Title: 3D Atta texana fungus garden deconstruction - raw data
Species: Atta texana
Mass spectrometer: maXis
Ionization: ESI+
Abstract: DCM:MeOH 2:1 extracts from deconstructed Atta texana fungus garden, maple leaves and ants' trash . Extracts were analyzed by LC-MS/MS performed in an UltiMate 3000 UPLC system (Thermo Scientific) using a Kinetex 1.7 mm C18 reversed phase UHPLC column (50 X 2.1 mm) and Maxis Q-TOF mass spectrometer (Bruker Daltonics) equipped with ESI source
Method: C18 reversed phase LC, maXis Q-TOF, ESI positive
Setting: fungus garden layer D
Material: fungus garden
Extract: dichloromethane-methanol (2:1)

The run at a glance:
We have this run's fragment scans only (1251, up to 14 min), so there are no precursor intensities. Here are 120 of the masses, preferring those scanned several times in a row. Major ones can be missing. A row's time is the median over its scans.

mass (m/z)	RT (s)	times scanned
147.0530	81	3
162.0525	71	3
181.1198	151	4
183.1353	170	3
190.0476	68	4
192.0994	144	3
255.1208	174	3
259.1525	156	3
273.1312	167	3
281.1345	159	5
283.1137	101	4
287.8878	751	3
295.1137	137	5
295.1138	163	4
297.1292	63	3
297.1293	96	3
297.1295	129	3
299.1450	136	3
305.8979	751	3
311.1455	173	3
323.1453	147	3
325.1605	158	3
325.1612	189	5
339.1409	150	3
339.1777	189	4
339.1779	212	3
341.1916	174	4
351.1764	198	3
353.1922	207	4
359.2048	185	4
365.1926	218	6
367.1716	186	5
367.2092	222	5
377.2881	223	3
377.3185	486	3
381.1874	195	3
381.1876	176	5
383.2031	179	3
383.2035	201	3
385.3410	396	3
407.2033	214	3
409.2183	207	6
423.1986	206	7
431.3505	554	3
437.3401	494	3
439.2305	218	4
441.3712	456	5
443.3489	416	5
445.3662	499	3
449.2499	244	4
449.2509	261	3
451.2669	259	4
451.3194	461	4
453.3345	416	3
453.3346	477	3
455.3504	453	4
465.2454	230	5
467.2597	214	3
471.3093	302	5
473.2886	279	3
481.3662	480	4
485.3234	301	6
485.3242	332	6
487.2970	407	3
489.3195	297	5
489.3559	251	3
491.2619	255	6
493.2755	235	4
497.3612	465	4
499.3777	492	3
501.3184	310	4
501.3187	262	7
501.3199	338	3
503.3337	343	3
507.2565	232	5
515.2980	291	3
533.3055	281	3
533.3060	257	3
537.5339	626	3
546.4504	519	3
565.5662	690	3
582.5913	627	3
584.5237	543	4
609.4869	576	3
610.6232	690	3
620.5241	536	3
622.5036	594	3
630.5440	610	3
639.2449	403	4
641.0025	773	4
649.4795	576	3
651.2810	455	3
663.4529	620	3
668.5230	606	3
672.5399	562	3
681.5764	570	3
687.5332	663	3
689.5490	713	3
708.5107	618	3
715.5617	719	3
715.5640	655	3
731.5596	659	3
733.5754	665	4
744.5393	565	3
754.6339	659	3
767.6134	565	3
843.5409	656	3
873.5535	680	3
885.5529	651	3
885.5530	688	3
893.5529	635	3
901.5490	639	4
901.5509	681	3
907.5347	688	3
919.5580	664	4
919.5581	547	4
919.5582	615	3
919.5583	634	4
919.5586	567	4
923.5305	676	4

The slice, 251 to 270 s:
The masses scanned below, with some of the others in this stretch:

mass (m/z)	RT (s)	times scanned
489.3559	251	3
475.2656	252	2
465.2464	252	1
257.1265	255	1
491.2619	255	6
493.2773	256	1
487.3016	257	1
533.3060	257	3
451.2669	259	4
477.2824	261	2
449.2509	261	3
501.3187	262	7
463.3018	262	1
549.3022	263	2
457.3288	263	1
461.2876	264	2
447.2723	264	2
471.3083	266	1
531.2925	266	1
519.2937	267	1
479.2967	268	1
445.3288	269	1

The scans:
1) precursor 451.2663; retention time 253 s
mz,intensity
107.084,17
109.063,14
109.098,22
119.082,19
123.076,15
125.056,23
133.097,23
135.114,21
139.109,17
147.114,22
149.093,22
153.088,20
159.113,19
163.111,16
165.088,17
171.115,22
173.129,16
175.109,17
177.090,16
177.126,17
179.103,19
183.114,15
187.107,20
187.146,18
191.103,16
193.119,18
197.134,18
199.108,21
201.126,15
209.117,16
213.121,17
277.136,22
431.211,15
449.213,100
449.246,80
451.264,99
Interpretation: Tentative composition C23H40NaO7+.

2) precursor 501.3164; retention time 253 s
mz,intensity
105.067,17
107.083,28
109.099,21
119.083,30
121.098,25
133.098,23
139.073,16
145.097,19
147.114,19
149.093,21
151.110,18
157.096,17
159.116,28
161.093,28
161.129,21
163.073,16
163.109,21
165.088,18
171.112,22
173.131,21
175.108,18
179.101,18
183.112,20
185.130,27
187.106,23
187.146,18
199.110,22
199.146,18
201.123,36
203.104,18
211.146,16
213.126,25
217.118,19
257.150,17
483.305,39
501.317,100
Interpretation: Tentative composition C28H46NaO6+. A better scan would help confirm this.
Annotated peaks: m/z 139.073 C6H12NaO2+; m/z 149.093 C8H14NaO+; m/z 151.110 C8H16NaO+; m/z 161.093 C9H14NaO+; m/z 163.073 C8H12NaO2+; m/z 163.109 C9H16NaO+; m/z 165.088 C8H14NaO2+; m/z 199.110 C12H16NaO+; m/z 203.104 C11H16NaO2+; m/z 213.126 C13H18NaO+; m/z 257.150 C15H22NaO2+; m/z 501.317 C28H46NaO6+ (precursor)

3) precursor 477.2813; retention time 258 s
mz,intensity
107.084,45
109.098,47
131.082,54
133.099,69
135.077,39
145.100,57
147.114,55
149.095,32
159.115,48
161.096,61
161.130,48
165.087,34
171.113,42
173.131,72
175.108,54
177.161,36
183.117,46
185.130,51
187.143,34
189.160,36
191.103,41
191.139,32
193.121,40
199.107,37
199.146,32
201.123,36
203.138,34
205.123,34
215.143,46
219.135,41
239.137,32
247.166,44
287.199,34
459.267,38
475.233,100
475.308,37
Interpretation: Tentative composition C25H42NaO7+.
Annotated peaks: m/z 135.077 C7H12NaO+; m/z 161.096 C11H13O+; m/z 175.108 C10H16NaO+; m/z 183.117 C14H15+; m/z 205.123 C13H17O2+; m/z 215.143 C15H19O+; m/z 219.135 C12H20NaO2+; m/z 247.166 C14H24NaO2+; m/z 287.199 C17H28NaO2+

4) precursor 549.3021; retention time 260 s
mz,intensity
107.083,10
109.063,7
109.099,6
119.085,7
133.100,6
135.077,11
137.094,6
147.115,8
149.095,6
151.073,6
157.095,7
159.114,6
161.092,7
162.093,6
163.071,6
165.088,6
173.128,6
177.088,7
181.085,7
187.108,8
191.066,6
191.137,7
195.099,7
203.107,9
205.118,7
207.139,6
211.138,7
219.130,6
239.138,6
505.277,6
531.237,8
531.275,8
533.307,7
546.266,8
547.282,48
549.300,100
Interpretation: Tentative composition C28H46NaO9+. This ion alone may not settle the call.

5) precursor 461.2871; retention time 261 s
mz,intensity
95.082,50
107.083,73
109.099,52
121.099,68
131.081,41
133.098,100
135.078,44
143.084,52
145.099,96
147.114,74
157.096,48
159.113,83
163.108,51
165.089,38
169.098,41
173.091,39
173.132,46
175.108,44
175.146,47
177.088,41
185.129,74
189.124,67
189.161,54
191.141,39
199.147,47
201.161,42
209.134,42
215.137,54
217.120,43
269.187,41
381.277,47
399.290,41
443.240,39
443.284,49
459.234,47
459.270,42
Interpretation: Tentative composition C27H41O6+. A better scan would help confirm this. Much of the strong signal is not assigned to this ion.

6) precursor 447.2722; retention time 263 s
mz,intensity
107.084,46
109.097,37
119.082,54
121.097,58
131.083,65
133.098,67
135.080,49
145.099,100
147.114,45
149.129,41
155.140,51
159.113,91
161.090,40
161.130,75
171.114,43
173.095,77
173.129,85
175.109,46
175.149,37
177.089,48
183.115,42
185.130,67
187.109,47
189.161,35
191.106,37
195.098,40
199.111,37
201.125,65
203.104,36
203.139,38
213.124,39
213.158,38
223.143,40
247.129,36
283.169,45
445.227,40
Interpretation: Tentative composition C26H39O6+. A better scan would help confirm this. Much of the strong signal is not assigned to this ion.

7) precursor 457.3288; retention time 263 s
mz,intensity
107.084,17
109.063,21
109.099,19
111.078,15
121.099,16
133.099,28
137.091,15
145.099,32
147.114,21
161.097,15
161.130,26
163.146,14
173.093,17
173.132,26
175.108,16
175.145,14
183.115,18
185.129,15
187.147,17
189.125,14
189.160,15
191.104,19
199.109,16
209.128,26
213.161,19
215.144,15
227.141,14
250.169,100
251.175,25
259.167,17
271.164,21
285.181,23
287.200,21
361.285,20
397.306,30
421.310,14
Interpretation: Tentative composition C29H45O4+. A better scan would help confirm this. Much of the strong signal is not assigned to this ion.

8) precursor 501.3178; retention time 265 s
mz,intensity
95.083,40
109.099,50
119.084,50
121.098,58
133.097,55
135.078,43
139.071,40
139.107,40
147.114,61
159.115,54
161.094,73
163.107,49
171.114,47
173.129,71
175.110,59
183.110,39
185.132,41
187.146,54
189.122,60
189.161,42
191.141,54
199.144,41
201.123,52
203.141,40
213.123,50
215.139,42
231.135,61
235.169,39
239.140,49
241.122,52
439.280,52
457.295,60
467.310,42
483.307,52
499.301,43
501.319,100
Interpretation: Tentative composition C30H45O6+. A better scan would help confirm this. Much of the strong signal is not assigned to this ion.

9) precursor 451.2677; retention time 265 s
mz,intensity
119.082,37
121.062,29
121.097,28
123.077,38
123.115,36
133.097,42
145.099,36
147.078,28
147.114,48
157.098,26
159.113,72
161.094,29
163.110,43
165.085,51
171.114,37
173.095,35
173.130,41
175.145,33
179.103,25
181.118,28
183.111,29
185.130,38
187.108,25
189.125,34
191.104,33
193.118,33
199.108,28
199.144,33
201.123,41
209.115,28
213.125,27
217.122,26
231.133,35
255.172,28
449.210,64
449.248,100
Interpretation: Unassigned.

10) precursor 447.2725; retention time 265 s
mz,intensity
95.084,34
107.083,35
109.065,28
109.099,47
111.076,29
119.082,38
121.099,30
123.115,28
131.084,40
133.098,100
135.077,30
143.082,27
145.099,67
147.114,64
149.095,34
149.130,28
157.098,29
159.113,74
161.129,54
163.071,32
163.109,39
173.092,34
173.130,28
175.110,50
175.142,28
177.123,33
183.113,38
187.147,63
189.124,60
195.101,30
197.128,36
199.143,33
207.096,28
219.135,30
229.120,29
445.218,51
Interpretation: Tentative composition C26H39O6+. Much of the strong signal is not assigned to this ion.

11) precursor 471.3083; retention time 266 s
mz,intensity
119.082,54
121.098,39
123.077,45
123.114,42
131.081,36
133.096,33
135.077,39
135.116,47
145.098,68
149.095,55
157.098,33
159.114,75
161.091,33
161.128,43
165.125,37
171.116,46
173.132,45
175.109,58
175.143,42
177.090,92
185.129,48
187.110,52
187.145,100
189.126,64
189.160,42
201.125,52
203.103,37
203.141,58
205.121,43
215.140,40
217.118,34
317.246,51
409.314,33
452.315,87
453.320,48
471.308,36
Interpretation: The ion is C29H43O5+. A better scan would help confirm this. Much of the strong signal is not assigned to this ion.

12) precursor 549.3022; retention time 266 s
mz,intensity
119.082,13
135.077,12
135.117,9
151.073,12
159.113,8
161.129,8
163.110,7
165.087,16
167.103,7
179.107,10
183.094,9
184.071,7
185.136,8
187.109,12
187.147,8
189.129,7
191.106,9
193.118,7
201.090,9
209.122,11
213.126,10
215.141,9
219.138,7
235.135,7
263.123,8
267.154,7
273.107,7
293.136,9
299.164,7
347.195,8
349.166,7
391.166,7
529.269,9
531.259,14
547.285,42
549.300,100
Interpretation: Tentative composition C28H46NaO9+.

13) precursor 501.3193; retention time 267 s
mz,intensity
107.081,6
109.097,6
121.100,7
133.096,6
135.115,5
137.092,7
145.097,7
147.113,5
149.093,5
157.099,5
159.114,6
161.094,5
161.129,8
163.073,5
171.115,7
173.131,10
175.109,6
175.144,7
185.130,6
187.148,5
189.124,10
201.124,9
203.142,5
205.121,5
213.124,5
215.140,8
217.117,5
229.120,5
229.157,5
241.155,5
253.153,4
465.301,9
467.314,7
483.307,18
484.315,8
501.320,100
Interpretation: Tentative composition C28H46NaO6+.
Annotated peaks: m/z 149.093 C8H14NaO+; m/z 161.094 C9H14NaO+; m/z 163.073 C8H12NaO2+; m/z 175.109 C10H16NaO+; m/z 187.148 C14H19+; m/z 189.124 C11H18NaO+; m/z 205.121 C13H17O2+; m/z 213.124 C13H18NaO+; m/z 215.140 C13H20NaO+; m/z 229.120 C13H18NaO2+; m/z 229.157 C14H22NaO+; m/z 241.155 C15H22NaO+; m/z 483.307 C28H44NaO5+ loss of H2O; m/z 484.315 C28H45NaO5+•; m/z 501.320 C28H46NaO6+ (precursor)

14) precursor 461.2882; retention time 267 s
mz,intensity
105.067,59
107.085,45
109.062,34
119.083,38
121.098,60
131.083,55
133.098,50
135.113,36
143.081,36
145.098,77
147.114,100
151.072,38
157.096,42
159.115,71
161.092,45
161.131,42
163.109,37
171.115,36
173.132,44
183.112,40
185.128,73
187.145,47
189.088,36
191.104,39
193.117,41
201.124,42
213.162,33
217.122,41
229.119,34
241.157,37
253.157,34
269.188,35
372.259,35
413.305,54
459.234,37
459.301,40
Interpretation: Tentative composition C27H41O6+. Much of the strong signal is not assigned to this ion.

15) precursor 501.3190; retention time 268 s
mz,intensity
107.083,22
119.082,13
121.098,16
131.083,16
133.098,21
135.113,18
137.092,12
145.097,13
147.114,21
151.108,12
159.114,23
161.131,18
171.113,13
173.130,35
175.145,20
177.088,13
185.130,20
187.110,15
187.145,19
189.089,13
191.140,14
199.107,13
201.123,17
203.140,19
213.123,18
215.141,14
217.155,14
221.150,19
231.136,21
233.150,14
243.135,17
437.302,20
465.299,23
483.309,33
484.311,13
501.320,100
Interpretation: Tentative composition C30H45O6+. Much of the strong signal is not assigned to this ion.

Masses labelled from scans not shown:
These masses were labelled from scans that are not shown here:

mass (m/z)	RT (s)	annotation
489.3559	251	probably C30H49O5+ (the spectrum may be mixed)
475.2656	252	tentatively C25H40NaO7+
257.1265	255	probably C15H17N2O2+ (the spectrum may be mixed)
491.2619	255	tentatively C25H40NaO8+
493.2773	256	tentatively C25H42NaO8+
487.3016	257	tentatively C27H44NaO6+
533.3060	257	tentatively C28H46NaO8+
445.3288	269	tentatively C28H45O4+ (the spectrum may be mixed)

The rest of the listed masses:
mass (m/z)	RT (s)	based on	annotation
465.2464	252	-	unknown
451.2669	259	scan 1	tentatively C23H40NaO7+
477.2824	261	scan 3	tentatively C25H42NaO7+
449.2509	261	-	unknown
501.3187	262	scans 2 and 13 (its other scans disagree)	tentatively C28H46NaO6+
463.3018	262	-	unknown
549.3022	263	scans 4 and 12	tentatively C28H46NaO9+
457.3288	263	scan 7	tentatively C29H45O4+ (the spectrum may be mixed)
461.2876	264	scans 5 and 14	tentatively C27H41O6+ (the spectrum may be mixed)
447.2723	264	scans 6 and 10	tentatively C26H39O6+ (the spectrum may be mixed)
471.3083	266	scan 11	probably C29H43O5+ (the spectrum may be mixed)
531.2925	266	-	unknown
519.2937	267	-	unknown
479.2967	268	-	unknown